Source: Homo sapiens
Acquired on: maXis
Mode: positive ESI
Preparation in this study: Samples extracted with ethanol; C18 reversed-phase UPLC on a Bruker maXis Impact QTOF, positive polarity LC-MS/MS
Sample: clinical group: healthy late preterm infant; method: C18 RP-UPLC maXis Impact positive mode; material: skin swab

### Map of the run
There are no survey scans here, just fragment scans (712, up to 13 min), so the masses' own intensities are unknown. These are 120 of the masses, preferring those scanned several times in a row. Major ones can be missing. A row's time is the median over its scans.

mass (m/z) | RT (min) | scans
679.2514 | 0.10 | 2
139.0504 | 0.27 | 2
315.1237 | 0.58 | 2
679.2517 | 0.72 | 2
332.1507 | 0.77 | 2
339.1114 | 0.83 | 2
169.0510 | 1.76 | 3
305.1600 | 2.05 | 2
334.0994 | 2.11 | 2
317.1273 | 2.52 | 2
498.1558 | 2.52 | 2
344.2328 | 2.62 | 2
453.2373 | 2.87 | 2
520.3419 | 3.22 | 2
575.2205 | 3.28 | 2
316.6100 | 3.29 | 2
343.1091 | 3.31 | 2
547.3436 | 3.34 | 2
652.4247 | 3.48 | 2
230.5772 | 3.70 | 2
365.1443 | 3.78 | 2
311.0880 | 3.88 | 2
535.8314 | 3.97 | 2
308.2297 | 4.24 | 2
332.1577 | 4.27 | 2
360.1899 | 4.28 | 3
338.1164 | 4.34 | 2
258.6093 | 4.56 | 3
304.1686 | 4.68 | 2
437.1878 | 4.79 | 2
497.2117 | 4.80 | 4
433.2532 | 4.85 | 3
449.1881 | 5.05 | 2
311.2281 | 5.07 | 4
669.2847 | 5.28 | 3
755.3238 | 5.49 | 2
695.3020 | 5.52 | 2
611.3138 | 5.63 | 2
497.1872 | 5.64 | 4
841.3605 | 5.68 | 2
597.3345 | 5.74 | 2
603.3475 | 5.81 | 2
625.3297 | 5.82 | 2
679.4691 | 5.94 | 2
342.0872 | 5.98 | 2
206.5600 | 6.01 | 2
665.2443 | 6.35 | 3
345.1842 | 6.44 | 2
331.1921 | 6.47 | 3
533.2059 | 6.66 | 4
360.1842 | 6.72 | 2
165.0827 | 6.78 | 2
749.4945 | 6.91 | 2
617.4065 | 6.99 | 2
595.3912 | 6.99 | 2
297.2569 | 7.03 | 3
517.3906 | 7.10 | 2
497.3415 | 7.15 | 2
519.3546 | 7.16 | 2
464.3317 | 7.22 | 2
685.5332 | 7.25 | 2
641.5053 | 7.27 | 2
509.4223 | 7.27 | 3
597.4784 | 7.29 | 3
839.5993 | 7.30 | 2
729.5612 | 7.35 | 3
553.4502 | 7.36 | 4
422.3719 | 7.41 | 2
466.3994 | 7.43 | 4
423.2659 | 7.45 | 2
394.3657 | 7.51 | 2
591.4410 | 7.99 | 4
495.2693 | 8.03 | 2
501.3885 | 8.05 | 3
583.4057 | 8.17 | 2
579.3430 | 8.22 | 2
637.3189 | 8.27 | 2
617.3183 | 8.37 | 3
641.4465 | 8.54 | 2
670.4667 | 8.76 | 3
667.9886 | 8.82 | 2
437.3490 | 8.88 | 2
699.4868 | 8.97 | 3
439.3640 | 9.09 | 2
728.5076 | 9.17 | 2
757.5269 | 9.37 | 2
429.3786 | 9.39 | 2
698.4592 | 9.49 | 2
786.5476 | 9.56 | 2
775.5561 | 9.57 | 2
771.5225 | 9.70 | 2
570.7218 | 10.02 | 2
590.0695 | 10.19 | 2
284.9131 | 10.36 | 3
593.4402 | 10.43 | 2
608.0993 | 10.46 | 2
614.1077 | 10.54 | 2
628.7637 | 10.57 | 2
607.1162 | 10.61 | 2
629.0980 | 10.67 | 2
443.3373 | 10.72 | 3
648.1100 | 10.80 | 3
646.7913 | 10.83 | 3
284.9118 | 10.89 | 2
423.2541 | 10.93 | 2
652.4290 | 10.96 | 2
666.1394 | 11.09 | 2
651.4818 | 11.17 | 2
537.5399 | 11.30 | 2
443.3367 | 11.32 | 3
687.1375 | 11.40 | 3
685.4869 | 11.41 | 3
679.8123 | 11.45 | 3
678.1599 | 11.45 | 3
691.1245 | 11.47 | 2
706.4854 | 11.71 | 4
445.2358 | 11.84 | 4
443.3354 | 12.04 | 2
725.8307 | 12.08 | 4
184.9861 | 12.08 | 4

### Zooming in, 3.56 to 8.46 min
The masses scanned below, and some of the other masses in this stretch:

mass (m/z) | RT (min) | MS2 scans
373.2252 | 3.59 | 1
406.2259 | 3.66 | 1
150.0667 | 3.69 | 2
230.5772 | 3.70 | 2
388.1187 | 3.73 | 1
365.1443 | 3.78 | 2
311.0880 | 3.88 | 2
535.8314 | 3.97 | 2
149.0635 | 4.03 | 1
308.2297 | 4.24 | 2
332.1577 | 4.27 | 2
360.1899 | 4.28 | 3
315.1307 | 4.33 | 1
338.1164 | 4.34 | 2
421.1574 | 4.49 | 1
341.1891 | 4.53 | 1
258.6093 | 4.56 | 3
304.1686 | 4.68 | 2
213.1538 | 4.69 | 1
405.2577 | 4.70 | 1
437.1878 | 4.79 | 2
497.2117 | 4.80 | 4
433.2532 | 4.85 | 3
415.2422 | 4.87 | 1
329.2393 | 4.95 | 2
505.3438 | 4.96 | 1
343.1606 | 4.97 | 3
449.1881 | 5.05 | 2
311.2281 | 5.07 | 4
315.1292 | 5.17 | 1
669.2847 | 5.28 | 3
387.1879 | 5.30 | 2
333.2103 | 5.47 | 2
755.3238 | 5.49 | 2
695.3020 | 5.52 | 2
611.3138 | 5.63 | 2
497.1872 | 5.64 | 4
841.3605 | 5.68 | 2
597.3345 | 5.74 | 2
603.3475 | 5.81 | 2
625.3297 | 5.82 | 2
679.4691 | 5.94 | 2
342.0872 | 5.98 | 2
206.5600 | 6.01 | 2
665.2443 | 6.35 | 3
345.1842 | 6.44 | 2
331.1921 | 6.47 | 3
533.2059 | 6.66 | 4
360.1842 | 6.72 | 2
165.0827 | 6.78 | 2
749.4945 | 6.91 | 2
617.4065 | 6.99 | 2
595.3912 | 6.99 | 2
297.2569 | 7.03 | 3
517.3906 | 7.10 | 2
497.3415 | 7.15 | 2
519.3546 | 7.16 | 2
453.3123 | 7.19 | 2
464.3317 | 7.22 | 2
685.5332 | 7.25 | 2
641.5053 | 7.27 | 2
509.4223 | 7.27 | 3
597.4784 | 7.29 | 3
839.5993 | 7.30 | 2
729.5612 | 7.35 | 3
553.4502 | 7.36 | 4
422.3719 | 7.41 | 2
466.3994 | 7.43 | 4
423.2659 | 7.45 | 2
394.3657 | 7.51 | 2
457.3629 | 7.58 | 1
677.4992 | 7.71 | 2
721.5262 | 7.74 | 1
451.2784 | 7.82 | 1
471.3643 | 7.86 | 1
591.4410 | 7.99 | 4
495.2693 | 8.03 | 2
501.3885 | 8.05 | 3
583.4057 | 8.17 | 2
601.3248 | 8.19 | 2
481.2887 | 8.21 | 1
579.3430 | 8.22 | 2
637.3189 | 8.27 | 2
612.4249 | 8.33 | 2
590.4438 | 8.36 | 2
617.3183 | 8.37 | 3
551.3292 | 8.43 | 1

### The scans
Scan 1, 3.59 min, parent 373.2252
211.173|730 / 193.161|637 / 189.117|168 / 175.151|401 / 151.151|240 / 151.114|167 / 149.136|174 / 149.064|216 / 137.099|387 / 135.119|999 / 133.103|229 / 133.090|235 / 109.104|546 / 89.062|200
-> Ion formula probably C19H33O7+. This scan alone may not settle the call. Some main peaks are unassigned, so the spectrum may be mixed.

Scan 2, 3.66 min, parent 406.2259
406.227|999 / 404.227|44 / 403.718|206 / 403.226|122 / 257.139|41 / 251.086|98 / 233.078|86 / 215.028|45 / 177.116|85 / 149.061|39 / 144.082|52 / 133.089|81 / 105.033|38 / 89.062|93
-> Ion formula probably C22H32NO6+. This spectrum alone may not be enough to confirm it.

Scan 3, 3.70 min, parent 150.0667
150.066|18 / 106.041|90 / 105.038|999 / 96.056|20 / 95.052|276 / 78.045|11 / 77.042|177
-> Ion C7H8N3O+, likely [M+H]+ of C7H7N3O; structure open. Some main peaks are unassigned, so the spectrum may be mixed.

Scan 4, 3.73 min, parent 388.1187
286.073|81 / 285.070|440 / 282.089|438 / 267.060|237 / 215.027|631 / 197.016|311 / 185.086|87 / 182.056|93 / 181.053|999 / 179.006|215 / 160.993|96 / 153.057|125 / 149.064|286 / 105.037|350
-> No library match. Ranked ion formulas (unconfirmed): C15H22N3O7S+ 0.09.

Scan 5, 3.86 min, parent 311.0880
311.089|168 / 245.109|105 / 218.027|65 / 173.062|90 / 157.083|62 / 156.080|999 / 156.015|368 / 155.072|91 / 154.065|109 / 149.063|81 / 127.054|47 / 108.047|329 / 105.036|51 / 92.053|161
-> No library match. Ranked ion formulas (unconfirmed): C14H19N2O2S2+ 0.30.

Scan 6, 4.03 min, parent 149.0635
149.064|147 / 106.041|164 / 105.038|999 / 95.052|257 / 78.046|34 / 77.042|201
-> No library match. Ranked ion formulas (unconfirmed): C6H13O2S+ 0.23.

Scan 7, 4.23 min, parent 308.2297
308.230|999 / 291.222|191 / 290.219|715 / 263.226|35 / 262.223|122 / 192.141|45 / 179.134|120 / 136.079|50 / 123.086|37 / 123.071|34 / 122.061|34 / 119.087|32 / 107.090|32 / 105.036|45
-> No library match. Formula: undetermined. Losses from the precursor: H2O to 290.219, CH2O2 to 262.223.

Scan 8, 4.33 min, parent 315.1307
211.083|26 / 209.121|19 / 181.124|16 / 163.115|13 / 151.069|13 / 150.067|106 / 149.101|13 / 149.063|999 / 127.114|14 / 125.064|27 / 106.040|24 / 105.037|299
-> Ion formula probably C17H19N2O4+. This scan alone may not settle the call. Some main peaks are unassigned, so the spectrum may be mixed.

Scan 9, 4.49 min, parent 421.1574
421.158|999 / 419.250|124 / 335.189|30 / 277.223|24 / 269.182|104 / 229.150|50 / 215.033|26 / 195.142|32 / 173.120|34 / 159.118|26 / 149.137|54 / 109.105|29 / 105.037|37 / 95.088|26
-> Ion formula probably C23H26NaO6+. This ion alone may not settle the call.

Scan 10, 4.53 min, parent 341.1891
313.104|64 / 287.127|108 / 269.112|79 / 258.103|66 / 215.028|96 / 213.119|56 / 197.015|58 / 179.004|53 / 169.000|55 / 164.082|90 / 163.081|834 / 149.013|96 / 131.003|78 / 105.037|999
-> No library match. Ranked ion formulas (unconfirmed): C17H29N2O3S+ 0.11.

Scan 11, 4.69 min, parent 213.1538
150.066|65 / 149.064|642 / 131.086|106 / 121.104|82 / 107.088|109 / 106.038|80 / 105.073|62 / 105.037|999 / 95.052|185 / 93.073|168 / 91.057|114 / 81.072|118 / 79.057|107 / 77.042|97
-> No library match. Formula: undetermined.

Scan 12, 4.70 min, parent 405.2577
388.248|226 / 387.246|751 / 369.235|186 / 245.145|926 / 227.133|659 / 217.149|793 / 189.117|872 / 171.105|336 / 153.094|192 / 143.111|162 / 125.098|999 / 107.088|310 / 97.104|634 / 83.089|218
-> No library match. Formula: undetermined. Losses from the precursor: H2O to 387.246, 2 H2O to 369.235.

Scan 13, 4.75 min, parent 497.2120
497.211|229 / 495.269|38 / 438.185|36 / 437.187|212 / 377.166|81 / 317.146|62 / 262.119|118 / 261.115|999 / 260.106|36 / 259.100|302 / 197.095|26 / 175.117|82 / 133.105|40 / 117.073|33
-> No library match. Ranked ion formulas (unconfirmed): C27H33N2O5S+ 0.08.

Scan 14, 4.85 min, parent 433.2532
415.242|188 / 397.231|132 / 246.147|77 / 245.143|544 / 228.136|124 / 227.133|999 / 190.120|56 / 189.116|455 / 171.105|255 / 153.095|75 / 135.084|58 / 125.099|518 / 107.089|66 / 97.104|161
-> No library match. Formula: undetermined. Losses from the precursor: H2O to 415.242, 2 H2O to 397.231.

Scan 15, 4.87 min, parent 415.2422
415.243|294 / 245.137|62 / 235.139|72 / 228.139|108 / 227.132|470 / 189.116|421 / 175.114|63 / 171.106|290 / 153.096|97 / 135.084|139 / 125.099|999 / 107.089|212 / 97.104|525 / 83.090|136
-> Ion formula probably C23H36NaO5+. This ion alone may not settle the call. Some main peaks are unassigned, so the spectrum may be mixed.

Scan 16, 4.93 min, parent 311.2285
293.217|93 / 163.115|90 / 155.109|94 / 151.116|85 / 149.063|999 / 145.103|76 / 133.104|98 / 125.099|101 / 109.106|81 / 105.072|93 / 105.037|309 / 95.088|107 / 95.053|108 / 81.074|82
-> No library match. Formula: undetermined. By mass alone: 95.088 C7H11+.

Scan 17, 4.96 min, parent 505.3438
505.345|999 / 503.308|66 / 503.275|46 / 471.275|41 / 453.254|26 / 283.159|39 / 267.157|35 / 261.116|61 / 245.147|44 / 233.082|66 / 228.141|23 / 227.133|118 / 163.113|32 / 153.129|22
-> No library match. Formula: undetermined.

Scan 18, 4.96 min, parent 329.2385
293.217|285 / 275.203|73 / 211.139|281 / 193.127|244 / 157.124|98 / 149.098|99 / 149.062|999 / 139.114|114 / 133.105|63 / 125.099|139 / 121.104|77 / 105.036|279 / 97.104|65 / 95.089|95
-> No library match. Formula: undetermined. Losses from the precursor: 2 H2O to 293.217. By mass alone: 139.114 C9H15O+.

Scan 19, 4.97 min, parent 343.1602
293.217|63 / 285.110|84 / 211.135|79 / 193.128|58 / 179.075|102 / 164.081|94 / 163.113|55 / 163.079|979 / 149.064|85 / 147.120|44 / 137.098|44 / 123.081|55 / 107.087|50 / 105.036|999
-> Ion formula probably C20H24ClN2O+. This scan alone may not settle the call. (p = 0.67).
Fragment ions:
- m/z 107.087 C8H11+
- m/z 123.081 C8H11O+
- m/z 137.098 C9H13O+
- m/z 163.113 C11H15O+

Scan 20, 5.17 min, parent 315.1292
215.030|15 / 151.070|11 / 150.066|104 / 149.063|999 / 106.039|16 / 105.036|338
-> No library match. Ranked ion formulas (unconfirmed): C16H19N4OS+ 0.10.

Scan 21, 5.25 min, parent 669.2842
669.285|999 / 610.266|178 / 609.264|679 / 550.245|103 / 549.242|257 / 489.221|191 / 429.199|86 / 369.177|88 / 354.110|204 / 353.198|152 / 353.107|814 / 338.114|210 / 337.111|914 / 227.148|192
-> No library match. Formula: undetermined. Losses from the precursor: C2H4O2 to 609.264, C6H12O6 to 489.221.

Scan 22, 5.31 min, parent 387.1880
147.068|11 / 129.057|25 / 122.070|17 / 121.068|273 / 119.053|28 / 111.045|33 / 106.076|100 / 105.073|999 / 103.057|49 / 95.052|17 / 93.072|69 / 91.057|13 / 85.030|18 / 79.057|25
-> Ion formula probably C19H28N2NaO5+. This ion alone may not settle the call. Some main peaks are unassigned, so the spectrum may be mixed.

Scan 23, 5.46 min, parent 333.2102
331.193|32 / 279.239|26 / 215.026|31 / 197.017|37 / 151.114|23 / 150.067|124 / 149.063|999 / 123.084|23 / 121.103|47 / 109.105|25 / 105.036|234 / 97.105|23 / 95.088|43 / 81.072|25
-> Ion formula probably C20H29O4+. This scan alone may not settle the call. Some main peaks are unassigned, so the spectrum may be mixed.

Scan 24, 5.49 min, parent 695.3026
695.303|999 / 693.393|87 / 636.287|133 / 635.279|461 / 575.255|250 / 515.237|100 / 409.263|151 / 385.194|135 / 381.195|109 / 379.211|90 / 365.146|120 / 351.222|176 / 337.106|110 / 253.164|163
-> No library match. Formula: undetermined. Losses from the precursor: C2H4O2 to 635.279, C6H12O6 to 515.237.

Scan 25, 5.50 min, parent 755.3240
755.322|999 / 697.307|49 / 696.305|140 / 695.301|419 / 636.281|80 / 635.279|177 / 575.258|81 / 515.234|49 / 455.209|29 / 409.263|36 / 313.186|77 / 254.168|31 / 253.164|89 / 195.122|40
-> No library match. Formula: undetermined. Losses from the precursor: C2H4O2 to 695.301, C6H12O6 to 575.258.

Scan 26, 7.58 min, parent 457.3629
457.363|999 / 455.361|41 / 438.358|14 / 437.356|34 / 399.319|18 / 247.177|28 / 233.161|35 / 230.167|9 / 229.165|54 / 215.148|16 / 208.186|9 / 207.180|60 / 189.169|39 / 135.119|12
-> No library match. Formula: undetermined. Losses from the precursor: HF to 437.356. By mass alone: 135.119 C10H15+.

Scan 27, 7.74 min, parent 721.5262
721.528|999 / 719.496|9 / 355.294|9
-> Ion formula probably C40H74NaO9+. This ion alone may not settle the call.

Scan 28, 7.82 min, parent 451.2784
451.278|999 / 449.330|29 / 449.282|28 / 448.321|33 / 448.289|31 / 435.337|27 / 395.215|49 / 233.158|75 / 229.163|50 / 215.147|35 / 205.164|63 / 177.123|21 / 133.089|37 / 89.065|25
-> Ion formula probably C27H40NaO4+. This ion alone may not settle the call.

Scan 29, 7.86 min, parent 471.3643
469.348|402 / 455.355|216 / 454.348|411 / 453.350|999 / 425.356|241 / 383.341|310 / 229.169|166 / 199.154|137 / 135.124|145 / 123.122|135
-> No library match. Formula: undetermined. Losses from the precursor: H2O to 453.350, CH2O2 to 425.356.

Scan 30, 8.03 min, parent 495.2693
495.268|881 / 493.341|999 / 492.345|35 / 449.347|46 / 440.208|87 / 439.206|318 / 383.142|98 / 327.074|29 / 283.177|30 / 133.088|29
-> Ion formula C30H40O4P+; adduct and structure open. This scan alone may not settle the call.

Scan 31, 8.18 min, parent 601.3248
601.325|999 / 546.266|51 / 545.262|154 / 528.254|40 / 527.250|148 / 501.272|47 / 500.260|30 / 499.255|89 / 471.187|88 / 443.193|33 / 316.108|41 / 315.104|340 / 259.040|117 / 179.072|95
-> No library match. Ranked ion formulas (unconfirmed): C30H49O12+ 0.11. Losses from the precursor: C4H8 to 545.262.

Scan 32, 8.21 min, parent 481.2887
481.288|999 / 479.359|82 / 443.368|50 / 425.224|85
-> Ion formula probably C32H37N2O2+. This scan alone may not settle the call.

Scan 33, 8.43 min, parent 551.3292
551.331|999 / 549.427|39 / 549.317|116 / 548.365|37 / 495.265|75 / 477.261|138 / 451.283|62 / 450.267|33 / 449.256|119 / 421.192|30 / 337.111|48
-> Ion C33H44FN2O4+, likely [M+H]+ of C33H43FN2O4; structure open. This scan alone may not settle the call. (p = 0.71).
Chance of each structure for C33H43FN2O4 [M+H]+:
- Cc1nc2c(cc(C3CCC(C)(C)CC3)n2C)c(-c2cc(F)c3c(c2C)CCCO3)c1C(OC(C)(C)C)C(=O)O 27%
- something else 73%
Fragment ions:
- m/z 421.192 C25H26FN2O3+
- m/z 450.267 C28H36NO4+
- m/z 451.283 C29H39O4+
- m/z 477.261 C29H34FN2O3+ (loss of C4H10O)
- m/z 495.265 C29H36FN2O4+ (loss of C4H8)
- m/z 551.331 C33H44FN2O4+ precursor

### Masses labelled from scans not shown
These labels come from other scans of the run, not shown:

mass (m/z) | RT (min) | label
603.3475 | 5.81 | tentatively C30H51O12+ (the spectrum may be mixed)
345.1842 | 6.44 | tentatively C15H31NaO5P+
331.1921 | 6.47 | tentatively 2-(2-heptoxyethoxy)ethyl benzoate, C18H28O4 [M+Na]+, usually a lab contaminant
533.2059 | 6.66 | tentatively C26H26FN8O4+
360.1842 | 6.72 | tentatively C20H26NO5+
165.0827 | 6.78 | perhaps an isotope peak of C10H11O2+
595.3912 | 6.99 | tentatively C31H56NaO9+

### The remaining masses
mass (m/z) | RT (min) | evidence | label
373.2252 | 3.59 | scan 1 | tentatively C19H33O7+ (the spectrum may be mixed)
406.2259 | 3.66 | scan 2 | tentatively C22H32NO6+
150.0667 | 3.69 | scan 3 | probably C7H7N3O [M+H]+ (the spectrum may be mixed)
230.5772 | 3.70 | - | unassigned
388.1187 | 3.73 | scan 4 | unassigned
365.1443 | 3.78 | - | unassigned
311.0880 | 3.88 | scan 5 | unassigned
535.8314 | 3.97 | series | likely an ethoxylated polymer, one of a series 44.026 Da apart in neutral mass
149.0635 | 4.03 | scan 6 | unassigned
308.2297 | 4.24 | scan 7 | unassigned
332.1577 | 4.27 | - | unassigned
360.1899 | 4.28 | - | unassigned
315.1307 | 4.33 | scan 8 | tentatively C17H19N2O4+ (the spectrum may be mixed)
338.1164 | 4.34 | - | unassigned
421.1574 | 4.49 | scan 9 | tentatively C23H26NaO6+
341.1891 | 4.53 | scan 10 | unassigned
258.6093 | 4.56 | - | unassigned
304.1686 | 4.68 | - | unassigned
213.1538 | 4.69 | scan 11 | unassigned
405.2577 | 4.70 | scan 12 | unassigned
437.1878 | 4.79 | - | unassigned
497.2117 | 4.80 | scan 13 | unassigned
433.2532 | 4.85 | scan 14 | unassigned
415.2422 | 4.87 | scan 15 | tentatively C23H36NaO5+ (the spectrum may be mixed)
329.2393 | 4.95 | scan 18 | unassigned
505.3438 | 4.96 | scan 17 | unassigned
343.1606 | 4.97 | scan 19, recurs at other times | tentatively C20H24ClN2O+ (perhaps background, or a peak's tail)
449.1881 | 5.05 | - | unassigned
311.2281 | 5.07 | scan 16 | unassigned
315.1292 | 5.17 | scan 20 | unassigned
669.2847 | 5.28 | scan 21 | unassigned
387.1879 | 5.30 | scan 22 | tentatively C19H28N2NaO5+ (the spectrum may be mixed)
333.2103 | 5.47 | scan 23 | tentatively C20H29O4+ (the spectrum may be mixed)
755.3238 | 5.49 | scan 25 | unassigned
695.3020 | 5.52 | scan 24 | unassigned
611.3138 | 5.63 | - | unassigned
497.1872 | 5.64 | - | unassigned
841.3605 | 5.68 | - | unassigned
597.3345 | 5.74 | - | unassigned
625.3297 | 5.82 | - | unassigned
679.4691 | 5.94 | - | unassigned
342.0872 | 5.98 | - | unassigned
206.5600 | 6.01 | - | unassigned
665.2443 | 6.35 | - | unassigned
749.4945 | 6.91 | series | likely an ethoxylated polymer, one of a series 44.026 Da apart in neutral mass
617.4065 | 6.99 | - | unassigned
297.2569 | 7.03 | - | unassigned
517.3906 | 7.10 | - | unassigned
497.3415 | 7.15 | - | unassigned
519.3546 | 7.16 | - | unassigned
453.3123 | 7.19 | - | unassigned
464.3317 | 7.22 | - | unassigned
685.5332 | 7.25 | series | likely an ethoxylated polymer, one of a series 44.026 Da apart in neutral mass
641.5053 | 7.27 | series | likely an ethoxylated polymer, one of a series 44.026 Da apart in neutral mass
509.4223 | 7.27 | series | likely an ethoxylated polymer, one of a series 44.026 Da apart in neutral mass
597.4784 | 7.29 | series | likely an ethoxylated polymer, one of a series 44.026 Da apart in neutral mass
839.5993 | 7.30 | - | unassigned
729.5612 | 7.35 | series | likely an ethoxylated polymer, one of a series 44.026 Da apart in neutral mass
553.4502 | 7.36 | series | likely an ethoxylated polymer, one of a series 44.026 Da apart in neutral mass
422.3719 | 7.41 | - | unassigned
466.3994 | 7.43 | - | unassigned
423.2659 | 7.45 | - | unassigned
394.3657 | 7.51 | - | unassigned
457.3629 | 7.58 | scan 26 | unassigned
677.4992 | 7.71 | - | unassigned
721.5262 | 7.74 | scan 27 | tentatively C40H74NaO9+
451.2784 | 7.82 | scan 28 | tentatively C27H40NaO4+
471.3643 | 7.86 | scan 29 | unassigned
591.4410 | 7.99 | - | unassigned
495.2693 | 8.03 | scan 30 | probably C30H40O4P+
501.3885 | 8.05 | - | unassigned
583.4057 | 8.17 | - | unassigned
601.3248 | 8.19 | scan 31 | unassigned
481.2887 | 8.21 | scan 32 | tentatively C32H37N2O2+
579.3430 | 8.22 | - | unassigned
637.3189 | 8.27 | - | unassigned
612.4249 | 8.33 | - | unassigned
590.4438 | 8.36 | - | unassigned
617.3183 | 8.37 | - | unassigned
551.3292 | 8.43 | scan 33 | probably C33H43FN2O4 [M+H]+